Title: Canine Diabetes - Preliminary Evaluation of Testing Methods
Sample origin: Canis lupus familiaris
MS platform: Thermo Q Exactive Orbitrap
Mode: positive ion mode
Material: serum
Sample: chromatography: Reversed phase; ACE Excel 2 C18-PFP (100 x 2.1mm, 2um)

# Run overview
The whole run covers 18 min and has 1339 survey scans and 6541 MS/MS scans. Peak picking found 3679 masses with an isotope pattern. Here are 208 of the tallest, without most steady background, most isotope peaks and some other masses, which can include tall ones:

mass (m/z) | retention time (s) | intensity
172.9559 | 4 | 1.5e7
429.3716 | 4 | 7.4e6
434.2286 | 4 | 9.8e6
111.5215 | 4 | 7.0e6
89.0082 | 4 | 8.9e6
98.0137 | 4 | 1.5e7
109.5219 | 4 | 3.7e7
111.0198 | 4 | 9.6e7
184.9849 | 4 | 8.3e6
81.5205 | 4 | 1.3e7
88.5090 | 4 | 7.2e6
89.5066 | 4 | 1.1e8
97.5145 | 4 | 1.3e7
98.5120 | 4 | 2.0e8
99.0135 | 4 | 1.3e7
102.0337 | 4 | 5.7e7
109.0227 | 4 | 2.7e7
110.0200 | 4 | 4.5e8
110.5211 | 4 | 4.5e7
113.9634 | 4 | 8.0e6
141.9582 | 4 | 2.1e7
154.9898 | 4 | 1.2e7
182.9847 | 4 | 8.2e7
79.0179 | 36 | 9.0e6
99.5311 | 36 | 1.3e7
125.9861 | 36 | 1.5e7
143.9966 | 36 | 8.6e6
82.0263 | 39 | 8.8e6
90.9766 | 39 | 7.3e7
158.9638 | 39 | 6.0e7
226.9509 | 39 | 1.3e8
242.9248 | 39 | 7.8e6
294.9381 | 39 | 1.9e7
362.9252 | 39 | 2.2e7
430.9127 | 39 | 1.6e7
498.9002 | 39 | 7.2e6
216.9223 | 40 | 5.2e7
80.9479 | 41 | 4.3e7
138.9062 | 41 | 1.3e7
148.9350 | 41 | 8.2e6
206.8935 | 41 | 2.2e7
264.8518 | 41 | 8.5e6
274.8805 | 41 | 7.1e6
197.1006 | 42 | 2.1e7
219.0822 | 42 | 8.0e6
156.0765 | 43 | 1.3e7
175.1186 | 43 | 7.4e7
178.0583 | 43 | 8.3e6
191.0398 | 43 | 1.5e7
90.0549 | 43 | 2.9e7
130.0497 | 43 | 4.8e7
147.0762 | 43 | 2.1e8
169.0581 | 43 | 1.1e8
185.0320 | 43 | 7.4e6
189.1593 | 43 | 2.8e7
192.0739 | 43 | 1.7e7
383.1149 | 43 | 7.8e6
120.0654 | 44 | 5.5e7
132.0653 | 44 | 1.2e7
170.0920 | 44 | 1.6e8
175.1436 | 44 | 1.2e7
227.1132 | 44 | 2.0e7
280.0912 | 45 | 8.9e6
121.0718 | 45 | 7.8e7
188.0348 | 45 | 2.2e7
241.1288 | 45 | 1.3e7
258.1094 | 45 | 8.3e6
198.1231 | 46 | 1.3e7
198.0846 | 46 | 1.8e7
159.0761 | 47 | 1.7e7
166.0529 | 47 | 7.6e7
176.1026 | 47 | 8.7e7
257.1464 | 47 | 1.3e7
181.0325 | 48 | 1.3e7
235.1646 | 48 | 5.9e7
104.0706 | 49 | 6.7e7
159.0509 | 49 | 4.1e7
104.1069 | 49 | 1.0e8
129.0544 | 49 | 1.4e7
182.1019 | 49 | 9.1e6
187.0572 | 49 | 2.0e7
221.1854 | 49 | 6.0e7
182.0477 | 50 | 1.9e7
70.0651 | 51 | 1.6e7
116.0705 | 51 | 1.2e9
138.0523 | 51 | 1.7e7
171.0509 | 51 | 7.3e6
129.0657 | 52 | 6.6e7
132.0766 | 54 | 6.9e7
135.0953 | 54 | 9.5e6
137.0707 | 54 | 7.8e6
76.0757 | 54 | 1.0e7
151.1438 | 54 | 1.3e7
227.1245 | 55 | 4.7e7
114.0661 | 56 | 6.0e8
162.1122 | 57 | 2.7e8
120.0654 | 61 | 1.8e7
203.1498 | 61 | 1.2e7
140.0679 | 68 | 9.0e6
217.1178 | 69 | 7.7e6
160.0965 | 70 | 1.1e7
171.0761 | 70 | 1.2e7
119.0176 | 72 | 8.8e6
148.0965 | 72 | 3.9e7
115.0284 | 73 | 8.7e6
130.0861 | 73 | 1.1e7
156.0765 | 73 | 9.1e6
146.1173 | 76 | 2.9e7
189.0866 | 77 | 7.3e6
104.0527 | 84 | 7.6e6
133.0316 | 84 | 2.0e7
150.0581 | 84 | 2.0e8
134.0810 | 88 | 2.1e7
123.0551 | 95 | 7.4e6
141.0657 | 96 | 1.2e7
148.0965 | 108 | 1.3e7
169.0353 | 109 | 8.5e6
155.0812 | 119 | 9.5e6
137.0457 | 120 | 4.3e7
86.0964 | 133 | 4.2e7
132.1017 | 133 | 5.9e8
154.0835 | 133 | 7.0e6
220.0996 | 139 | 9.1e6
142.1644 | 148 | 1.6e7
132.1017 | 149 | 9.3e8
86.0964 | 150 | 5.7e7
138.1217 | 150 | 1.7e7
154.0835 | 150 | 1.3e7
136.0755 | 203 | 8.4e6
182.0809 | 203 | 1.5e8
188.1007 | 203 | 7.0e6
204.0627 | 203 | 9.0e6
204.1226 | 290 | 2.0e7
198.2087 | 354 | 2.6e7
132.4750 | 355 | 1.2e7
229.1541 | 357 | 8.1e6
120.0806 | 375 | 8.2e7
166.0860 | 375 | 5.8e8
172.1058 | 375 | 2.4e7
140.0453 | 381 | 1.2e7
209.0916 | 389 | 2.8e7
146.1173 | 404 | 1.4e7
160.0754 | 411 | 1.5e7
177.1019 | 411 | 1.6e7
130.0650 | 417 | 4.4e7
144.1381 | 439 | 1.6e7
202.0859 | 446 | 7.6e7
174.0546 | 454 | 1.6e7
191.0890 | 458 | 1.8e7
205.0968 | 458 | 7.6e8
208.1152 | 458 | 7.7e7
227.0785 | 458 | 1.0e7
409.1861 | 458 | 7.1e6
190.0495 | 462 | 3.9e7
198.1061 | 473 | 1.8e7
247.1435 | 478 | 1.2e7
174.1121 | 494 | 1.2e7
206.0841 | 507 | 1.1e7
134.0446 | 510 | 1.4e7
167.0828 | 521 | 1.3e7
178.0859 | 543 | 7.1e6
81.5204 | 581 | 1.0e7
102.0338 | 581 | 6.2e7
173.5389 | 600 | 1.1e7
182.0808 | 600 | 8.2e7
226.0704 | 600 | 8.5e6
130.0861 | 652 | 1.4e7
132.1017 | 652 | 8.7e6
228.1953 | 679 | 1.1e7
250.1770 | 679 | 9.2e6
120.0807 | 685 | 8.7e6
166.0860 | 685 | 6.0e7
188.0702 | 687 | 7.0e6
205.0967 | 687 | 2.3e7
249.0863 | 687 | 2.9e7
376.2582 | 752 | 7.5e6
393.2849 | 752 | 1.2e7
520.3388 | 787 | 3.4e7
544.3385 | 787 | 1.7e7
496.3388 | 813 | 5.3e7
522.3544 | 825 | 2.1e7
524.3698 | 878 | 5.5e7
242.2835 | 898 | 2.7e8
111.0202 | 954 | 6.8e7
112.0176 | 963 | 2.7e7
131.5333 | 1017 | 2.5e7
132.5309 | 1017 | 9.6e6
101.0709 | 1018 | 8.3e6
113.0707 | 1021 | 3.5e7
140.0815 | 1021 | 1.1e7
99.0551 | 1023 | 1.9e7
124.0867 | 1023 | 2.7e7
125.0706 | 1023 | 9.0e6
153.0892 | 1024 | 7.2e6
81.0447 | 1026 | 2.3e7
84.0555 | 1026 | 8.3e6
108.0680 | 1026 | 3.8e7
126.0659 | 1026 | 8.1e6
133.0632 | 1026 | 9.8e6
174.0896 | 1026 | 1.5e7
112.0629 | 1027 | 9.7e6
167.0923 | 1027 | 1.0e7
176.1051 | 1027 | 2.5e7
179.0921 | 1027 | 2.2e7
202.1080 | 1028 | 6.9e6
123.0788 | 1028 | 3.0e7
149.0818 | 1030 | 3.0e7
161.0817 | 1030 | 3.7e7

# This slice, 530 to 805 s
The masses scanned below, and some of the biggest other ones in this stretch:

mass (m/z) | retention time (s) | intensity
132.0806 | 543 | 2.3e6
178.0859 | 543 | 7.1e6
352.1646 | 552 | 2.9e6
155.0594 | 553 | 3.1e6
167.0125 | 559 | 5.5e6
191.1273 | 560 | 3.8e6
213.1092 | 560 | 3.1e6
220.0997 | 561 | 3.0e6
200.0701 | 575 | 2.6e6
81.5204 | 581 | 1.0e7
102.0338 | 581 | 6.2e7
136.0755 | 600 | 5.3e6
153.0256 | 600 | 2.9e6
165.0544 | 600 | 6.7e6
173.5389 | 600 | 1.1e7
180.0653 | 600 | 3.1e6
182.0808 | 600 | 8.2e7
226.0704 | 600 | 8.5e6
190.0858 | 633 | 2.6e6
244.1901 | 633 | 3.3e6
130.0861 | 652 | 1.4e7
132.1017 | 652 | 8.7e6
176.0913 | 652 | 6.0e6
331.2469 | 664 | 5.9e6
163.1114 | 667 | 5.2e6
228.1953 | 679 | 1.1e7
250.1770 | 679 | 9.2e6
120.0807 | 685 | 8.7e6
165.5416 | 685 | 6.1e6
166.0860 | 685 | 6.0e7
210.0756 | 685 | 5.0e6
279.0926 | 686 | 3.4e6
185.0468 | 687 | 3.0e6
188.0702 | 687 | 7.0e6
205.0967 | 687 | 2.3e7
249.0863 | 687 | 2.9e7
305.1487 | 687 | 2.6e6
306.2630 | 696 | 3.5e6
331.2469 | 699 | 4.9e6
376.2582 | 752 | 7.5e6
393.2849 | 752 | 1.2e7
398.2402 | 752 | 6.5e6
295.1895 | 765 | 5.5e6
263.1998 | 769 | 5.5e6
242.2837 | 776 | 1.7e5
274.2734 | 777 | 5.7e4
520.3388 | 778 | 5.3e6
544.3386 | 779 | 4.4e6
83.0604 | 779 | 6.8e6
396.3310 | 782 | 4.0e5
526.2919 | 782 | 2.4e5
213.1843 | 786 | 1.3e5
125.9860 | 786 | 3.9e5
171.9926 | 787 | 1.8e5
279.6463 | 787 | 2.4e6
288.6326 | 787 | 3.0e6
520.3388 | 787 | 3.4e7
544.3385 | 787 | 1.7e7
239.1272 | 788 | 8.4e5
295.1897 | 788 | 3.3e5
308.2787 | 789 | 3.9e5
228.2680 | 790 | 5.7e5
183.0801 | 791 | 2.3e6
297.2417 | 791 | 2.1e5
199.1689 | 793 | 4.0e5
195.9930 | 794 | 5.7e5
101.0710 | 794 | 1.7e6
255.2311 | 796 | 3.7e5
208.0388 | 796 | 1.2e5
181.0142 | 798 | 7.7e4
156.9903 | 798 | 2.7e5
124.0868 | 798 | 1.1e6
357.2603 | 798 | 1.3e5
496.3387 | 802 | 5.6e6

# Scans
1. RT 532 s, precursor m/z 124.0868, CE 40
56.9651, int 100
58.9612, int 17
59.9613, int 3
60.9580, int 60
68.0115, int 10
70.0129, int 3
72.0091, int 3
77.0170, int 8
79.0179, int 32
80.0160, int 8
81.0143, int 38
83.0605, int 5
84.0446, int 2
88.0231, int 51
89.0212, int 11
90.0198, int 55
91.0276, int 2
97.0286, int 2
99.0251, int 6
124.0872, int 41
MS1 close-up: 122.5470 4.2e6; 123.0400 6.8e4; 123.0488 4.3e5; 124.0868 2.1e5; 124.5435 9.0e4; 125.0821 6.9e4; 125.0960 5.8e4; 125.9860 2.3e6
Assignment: Tentative composition C6H10N3+. This scan alone may not settle the call. Some main peaks are unassigned, so the spectrum may be mixed.

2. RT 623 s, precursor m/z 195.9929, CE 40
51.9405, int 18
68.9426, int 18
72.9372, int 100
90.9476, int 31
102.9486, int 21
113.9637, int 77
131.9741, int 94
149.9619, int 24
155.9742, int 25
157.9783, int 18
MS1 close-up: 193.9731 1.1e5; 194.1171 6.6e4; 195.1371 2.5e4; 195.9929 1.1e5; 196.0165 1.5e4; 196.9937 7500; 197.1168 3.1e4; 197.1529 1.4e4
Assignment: Reads as inorganic or metal-containing ion.

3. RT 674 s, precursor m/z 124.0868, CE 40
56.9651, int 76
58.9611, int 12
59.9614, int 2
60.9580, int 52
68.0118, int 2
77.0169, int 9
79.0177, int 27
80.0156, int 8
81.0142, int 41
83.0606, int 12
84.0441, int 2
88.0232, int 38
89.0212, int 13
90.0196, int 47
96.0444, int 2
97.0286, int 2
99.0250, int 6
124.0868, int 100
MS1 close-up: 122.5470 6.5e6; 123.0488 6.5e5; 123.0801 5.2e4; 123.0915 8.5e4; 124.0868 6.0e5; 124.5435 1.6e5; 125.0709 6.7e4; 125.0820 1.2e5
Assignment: Tentative composition C6H10N3+. This ion alone may not settle the call. Some main peaks are unassigned, so the spectrum may be mixed.

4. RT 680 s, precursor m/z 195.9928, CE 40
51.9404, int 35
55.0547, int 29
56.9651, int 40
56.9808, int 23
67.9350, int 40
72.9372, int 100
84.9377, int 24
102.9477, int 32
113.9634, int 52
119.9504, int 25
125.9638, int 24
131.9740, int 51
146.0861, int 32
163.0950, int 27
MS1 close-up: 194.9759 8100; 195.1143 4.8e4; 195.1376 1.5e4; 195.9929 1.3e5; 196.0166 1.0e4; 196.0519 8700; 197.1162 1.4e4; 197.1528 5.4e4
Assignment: Reads as inorganic or metal-containing ion.

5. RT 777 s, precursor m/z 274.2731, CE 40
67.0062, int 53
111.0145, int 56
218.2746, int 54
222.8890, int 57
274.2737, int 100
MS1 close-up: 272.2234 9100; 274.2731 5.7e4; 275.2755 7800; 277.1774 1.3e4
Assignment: Tentative composition C16H36NO2+. Some main peaks are unassigned, so the spectrum may be mixed.

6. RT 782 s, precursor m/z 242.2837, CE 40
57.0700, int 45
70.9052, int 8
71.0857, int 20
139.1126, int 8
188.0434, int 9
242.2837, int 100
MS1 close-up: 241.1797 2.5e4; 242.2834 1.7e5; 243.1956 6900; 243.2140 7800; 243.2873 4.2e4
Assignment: Composition C16H36N+; not identified further. Likely class: Organonitrogen compounds.
Fragment ions:
57.0700 C4H9+
71.0857 C5H11+
242.2837 precursor

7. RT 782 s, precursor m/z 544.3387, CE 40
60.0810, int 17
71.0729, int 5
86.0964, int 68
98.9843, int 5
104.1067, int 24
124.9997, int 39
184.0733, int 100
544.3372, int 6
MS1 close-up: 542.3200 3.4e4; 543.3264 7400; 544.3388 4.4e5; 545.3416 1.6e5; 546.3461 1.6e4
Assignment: [M+H]+ of LPC 20:4, C28H50NO7P (rule-based lipid annotation).
Fragment ions:
60.0810 C3H10N+
86.0964 C5H12N+
98.9843 H4O4P+
104.1067 C5H14NO+
124.9997 C2H6O4P+
184.0733 C5H15NO4P+
544.3372 precursor

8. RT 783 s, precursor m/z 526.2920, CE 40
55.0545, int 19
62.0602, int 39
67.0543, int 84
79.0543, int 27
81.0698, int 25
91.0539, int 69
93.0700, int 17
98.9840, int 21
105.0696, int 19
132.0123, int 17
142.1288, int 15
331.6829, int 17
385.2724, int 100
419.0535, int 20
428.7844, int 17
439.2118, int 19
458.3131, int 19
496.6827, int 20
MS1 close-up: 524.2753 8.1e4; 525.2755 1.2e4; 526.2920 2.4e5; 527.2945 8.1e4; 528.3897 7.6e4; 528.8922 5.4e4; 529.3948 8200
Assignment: LPE 22:6, C27H44NO7P, [M+H]+; lysophosphatidylethanolamine by its class-specific fragments.
Fragment ions:
55.0545 C4H7+
62.0602 C2H8NO+
67.0543 C5H7+
79.0543 C6H7+
81.0698 C6H9+
91.0539 C7H7+
93.0700 C7H9+
98.9840 H4O4P+
105.0696 C8H9+
385.2724 C25H37O3+
439.2118 C22H34NO6P+•

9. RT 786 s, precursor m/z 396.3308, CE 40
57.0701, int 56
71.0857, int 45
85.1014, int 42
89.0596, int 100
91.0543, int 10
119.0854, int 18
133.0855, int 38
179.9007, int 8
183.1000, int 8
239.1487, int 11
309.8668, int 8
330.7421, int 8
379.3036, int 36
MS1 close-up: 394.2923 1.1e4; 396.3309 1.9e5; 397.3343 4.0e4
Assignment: C20H46NO6+; most likely C20H42O6 as [M+NH4]+. No structure assigned. Likely class: Organooxygen compounds.
Ranked candidates for C20H42O6 [M+NH4]+:
2-[2-[2-[2-(2-decoxyethoxy)ethoxy]ethoxy]ethoxy]ethanol, CCCCCCCCCCOCCOCCOCCOCCOCCO, p=52%
CCCCC(C)CCCCOCCOCCOCCOCCOCCO, p=6%
CCCCCCC(C)CCOCCOCCOCCOCCOCCO, p=5%
CC(C)CCCCCCCOCCOCCOCCOCCOCCO, p=4%
CCCCCC(C)CCCOCCOCCOCCOCCOCCO, p=4%
other, p=29%
Fragment ions:
57.0701 C4H9+
71.0857 C5H11+
85.1014 C6H13+
89.0596 C4H9O2+
91.0543 C7H7+
119.0854 C9H11+
133.0855 C6H13O3+
239.1487 C10H23O6+

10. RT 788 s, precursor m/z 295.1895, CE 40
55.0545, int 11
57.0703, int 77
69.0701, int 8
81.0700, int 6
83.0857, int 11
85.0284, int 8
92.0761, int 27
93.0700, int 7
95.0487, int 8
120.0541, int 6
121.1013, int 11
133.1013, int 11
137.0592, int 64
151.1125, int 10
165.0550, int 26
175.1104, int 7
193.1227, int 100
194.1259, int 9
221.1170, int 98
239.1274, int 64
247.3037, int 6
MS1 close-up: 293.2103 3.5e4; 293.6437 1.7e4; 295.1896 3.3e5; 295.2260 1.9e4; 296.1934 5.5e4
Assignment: C17H27O4+; most likely C17H26O4 as [M+H]+. No structure assigned.
Fragment ions:
55.0545 C4H7+
57.0703 C4H9+
69.0701 C5H9+
81.0700 C6H9+
83.0857 C6H11+
85.0284 C4H5O2+
93.0700 C7H9+
95.0487 C6H7O+
121.1013 C9H13+
133.1013 C10H13+
137.0592 C8H9O2+
151.1125 C10H15O+
165.0550 C9H9O3+
193.1227 C12H17O2+
221.1170 C13H17O3+
239.1274 C13H19O4+

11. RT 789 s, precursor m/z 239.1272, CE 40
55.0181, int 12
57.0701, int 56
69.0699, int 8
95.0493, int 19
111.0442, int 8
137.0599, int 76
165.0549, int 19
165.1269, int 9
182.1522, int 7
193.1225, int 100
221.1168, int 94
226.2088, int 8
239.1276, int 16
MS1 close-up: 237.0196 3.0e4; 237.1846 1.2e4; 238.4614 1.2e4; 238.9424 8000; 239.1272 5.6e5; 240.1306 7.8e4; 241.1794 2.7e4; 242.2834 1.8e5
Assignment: Composition C13H19O4+; not identified further.
Fragment ions:
55.0181 C3H3O+
57.0701 C4H9+
69.0699 C5H9+
95.0493 C6H7O+
111.0442 C6H7O2+
137.0599 C8H9O2+
165.0549 C9H9O3+
165.1269 C11H17O+
193.1225 C12H17O2+
221.1168 C13H17O3+
239.1276 precursor

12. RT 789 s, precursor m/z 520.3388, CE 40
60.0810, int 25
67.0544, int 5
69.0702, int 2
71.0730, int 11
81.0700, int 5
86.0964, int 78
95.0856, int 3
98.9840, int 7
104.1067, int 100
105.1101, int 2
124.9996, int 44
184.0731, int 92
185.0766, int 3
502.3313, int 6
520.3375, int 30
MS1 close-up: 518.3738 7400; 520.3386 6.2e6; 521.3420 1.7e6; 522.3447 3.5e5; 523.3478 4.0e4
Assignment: [M+H]+ of LPC 18:2, C26H50NO7P (rule-based lipid annotation). Double-bond position and branching are not determined.
Fragment ions:
60.0810 C3H10N+
67.0544 C5H7+
81.0700 C6H9+
86.0964 C5H12N+
98.9840 H4O4P+
104.1067 C5H14NO+
124.9996 C2H6O4P+
184.0731 C5H15NO4P+
520.3375 precursor

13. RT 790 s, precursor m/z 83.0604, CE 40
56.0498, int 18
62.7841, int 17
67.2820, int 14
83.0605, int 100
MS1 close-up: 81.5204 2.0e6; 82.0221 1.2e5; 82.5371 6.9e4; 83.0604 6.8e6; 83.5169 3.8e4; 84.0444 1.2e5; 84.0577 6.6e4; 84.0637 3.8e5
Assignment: Composition C4H7N2+; not identified further. This scan alone may not settle the call.

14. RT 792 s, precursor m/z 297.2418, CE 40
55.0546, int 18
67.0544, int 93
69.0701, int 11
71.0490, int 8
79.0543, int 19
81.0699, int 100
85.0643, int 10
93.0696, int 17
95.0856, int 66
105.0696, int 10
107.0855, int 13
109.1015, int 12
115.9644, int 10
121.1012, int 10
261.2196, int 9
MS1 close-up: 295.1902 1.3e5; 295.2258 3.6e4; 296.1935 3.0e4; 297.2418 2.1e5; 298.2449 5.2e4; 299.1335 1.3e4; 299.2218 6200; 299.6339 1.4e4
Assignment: Composition C18H33O3+; not identified further.
Fragment ions:
55.0546 C4H7+
67.0544 C5H7+
69.0701 C5H9+
71.0490 C4H7O+
79.0543 C6H7+
81.0699 C6H9+
85.0643 C5H9O+
93.0696 C7H9+
95.0856 C7H11+
105.0696 C8H9+
107.0855 C8H11+
109.1015 C8H13+
121.1012 C9H13+

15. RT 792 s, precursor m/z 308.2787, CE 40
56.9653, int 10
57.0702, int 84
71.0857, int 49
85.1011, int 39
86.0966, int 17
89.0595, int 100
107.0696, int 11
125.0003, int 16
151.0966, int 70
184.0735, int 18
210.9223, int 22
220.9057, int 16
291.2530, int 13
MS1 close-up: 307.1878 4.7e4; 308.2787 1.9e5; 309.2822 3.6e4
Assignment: C16H38NO4+; most likely C16H34O4 as [M+NH4]+. No structure assigned. Likely class: Organooxygen compounds.
Ranked candidates for C16H34O4 [M+NH4]+:
2-[2-(2-decoxyethoxy)ethoxy]ethanol, CCCCCCCCCCOCCOCCOCCO, p=49%
2-[2-[2-(8-methylnonoxy)ethoxy]ethoxy]ethanol, CC(C)CCCCCCCOCCOCCOCCO, p=14%
2-[2-[2-(3-methylnonoxy)ethoxy]ethoxy]ethanol, CCCCCCC(C)CCOCCOCCOCCO, p=6%
2-[2-[2-(7-methylnonoxy)ethoxy]ethoxy]ethanol, CCC(C)CCCCCCOCCOCCOCCO, p=4%
other, p=27%
Fragment ions:
57.0702 C4H9+
71.0857 C5H11+
85.1011 C6H13+
107.0696 C4H11O3+
151.0966 C6H15O4+
291.2530 C16H35O4+

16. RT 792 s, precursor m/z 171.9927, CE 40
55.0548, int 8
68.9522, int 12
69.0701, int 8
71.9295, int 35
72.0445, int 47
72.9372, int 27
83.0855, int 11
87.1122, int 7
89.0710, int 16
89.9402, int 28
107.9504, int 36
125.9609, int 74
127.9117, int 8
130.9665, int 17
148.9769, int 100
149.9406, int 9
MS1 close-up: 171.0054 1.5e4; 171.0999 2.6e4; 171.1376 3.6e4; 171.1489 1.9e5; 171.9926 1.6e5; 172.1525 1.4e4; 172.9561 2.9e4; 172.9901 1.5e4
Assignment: Reads as iron adduct ion (FeC4H8N2O2+).

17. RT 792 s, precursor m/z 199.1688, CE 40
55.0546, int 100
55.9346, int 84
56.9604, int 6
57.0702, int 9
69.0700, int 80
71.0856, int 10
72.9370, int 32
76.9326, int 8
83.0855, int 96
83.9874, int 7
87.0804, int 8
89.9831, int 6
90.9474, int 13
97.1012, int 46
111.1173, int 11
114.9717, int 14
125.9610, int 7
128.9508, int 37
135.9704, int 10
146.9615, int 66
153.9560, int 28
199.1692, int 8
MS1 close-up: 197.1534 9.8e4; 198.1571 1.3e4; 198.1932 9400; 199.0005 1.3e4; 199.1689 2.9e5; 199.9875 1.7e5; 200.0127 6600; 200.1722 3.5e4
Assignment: Composition C12H23O2+; not identified further.
Ranked candidates for C12H22O2 [M+H]+:
Citronellyl acetate, CC(=O)OCCC(C)CCC=C(C)C, p=21%
3Z-Decenyl acetate, CCCCCCC=CCCOC(C)=O, p=12%
Citronellyloxyacetaldehyde, CC(C)=CCCC(C)CCOCC=O, p=3%
other, p=64%
Fragment ions:
55.0546 C4H7+
57.0702 C4H9+
69.0700 C5H9+
71.0856 C5H11+
83.0855 C6H11+
87.0804 C5H11O+
97.1012 C7H13+
111.1173 C8H15+
199.1692 precursor

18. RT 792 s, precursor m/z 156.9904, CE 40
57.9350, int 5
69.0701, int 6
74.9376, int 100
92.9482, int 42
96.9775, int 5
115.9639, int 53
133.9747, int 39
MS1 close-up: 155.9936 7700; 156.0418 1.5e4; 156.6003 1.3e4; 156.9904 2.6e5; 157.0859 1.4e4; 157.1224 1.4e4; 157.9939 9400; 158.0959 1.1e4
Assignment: Reads as inorganic or metal-containing ion.

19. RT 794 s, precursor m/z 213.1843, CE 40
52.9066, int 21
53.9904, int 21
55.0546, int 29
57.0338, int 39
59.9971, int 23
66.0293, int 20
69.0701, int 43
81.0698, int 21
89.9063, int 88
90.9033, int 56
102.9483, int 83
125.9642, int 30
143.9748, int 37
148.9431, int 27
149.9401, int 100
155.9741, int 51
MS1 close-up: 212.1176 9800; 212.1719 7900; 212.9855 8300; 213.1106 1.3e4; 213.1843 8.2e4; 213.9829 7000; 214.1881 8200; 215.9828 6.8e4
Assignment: Reads as inorganic or metal-containing ion.

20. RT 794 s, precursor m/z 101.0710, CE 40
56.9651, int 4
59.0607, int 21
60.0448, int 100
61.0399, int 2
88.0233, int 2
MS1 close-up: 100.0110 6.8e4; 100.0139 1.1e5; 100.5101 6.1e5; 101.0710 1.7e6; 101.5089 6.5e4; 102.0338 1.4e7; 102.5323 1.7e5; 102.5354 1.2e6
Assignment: Tentative composition C4H9N2O+.
Fragment ions:
59.0607 C2H7N2+
60.0448 C2H6NO+

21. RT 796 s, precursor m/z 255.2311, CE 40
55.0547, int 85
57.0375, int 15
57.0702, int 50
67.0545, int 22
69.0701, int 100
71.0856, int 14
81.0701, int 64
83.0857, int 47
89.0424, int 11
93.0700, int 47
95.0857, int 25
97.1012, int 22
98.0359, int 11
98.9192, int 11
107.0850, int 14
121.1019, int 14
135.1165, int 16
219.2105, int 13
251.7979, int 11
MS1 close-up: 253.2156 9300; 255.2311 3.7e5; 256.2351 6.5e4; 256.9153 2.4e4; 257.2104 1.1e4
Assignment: Composition C16H31O2+; not identified further. Likely class: Fatty Acyls.
Fragment ions:
55.0547 C4H7+
57.0702 C4H9+
67.0545 C5H7+
69.0701 C5H9+
71.0856 C5H11+
81.0701 C6H9+
83.0857 C6H11+
93.0700 C7H9+
95.0857 C7H11+
97.1012 C7H13+
107.0850 C8H11+
121.1019 C9H13+
135.1165 C10H15+
219.2105 C16H27+

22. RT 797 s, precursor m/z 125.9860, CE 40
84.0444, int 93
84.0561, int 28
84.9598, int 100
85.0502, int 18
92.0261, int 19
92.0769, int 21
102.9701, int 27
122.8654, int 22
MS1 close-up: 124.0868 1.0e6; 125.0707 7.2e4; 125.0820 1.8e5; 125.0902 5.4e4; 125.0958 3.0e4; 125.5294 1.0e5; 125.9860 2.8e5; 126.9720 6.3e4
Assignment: Reads as inorganic or metal-containing ion. This scan alone may not settle the call.

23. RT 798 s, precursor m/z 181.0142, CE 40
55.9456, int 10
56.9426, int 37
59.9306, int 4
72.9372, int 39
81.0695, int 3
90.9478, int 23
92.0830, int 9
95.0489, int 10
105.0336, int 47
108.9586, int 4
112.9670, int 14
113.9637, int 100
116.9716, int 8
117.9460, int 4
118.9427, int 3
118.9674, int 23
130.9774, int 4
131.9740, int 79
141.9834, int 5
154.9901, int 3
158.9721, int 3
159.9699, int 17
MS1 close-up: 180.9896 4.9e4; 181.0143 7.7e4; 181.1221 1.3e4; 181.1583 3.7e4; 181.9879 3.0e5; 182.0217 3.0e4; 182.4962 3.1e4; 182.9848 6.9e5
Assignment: Reads as inorganic or metal-containing ion. The spectrum may be mixed.

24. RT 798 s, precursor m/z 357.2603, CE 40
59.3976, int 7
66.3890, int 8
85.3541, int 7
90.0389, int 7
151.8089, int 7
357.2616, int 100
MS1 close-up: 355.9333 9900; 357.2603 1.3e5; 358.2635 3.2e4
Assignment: Composition C18H38NaO5+; not identified further. This ion alone may not settle the call.

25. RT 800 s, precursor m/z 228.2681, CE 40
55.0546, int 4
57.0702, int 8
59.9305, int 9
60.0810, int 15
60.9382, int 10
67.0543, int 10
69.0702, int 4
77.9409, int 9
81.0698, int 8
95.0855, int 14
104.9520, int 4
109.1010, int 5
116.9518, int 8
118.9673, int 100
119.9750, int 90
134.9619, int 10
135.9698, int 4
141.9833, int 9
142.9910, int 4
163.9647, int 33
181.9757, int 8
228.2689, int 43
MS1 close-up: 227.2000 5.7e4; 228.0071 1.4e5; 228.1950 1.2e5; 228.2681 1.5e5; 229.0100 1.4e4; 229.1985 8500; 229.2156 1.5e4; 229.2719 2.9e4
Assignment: Tentative composition C15H34N+. Some main peaks are unassigned, so the spectrum may be mixed. The spectrum may be mixed.

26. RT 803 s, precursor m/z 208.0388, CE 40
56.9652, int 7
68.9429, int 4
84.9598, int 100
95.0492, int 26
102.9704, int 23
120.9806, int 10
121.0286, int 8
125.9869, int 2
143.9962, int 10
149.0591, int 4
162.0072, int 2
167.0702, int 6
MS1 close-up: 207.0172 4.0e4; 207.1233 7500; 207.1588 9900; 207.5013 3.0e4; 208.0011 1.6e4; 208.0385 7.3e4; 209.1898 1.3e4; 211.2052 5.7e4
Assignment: Reads as inorganic or metal-containing ion.

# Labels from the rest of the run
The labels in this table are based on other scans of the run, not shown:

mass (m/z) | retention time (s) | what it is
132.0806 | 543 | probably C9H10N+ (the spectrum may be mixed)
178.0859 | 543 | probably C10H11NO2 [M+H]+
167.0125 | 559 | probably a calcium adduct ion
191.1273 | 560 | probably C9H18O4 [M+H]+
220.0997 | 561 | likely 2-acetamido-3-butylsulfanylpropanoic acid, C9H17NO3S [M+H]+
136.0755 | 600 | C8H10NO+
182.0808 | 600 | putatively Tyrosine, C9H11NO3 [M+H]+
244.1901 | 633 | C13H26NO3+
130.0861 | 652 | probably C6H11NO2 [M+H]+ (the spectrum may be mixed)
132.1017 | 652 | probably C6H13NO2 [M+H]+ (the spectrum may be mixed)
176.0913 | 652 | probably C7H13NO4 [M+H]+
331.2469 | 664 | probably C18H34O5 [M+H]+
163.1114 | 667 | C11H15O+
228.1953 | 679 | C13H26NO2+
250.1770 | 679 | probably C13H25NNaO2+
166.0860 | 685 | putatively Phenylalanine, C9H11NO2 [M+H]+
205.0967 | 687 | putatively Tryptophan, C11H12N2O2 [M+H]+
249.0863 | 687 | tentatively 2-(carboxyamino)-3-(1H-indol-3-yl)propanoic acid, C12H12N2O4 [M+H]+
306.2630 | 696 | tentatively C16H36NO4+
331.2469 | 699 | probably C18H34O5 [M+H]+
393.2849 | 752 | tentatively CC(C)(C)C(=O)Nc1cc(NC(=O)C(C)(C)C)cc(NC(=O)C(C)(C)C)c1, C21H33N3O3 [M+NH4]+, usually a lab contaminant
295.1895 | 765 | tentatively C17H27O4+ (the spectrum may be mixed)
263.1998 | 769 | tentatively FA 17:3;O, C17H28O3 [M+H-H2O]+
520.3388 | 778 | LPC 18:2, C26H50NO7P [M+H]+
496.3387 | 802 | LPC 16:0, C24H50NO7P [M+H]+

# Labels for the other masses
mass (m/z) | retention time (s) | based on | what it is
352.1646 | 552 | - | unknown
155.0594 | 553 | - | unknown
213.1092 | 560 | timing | probably [M+Na]+ of the molecule that gives 191.1273 (C9H18O4)
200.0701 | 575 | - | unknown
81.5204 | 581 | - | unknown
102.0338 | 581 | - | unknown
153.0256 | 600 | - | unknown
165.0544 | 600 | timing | probably [M+H-NH3]+ of the molecule that gives 182.0808 (putatively Tyrosine)
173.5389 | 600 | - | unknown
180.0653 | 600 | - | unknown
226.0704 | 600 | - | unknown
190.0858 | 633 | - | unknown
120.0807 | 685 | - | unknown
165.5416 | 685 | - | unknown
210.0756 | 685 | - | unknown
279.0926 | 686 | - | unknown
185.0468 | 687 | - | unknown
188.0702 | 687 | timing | probably [M+H-NH3]+ of the molecule that gives 205.0967 (putatively Tryptophan)
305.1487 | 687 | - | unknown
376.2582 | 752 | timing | probably [M+H]+ of the molecule that gives 393.2849 (C21H33N3O3), usually a lab contaminant
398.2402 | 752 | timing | probably [M+Na]+ of the molecule that gives 393.2849 (C21H33N3O3), usually a lab contaminant
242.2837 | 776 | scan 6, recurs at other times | C16H36N+ (perhaps background, or a peak's tail)
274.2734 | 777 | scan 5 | tentatively C16H36NO2+ (the spectrum may be mixed)
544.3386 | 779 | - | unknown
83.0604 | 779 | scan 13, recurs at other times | probably C4H7N2+ (perhaps background, or a peak's tail)
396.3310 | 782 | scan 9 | probably C20H42O6 [M+NH4]+
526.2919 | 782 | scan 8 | LPE 22:6, C27H44NO7P [M+H]+
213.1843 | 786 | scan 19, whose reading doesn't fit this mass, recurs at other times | unknown (perhaps background, or a peak's tail)
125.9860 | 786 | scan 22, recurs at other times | probably an inorganic or metal-containing ion (perhaps background, or a peak's tail)
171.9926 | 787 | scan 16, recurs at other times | probably an iron adduct ion (perhaps background, or a peak's tail)
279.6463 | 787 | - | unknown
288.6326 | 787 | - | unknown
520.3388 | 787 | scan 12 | LPC 18:2, C26H50NO7P [M+H]+
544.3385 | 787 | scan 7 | LPC 20:4, C28H50NO7P [M+H]+
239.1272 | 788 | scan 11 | C13H19O4+
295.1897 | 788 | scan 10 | probably C17H26O4 [M+H]+
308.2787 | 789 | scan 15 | probably C16H34O4 [M+NH4]+
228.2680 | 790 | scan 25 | tentatively C15H34N+ (the spectrum may be mixed)
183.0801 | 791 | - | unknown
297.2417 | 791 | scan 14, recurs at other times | C18H33O3+ (perhaps background, or a peak's tail)
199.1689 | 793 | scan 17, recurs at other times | C12H23O2+ (perhaps background, or a peak's tail)
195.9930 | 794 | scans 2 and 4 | probably an inorganic or metal-containing ion
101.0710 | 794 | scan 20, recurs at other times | tentatively C4H9N2O+ (perhaps background, or a peak's tail)
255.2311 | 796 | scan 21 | C16H31O2+
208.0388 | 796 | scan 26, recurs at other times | probably an inorganic or metal-containing ion (perhaps background, or a peak's tail)
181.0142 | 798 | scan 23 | probably an inorganic or metal-containing ion
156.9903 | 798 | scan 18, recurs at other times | probably an inorganic or metal-containing ion (perhaps background, or a peak's tail)
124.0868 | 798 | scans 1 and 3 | tentatively C6H10N3+ (the spectrum may be mixed)
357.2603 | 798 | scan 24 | probably C18H38NaO5+

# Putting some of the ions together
- At 560 s, 2 masses probably come from one molecule, C9H18O4: 191.1273 [M+H]+ and 213.1092 [M+Na]+.
- At 600 s, 2 masses probably come from one molecule, putatively Tyrosine (C9H11NO3): 182.0808 [M+H]+ and 165.0544 [M+H-NH3]+.
- At 687 s, 2 masses probably come from one molecule, putatively Tryptophan (C11H12N2O2): 205.0967 [M+H]+ and 188.0702 [M+H-NH3]+.
- At 752 s, 3 masses probably come from one molecule, tentatively CC(C)(C)C(=O)Nc1cc(NC(=O)C(C)(C)C)cc(NC(=O)C(C)(C)C)c1 (C21H33N3O3), usually a lab contaminant: 393.2849 [M+NH4]+, 376.2582 [M+H]+ and 398.2402 [M+Na]+.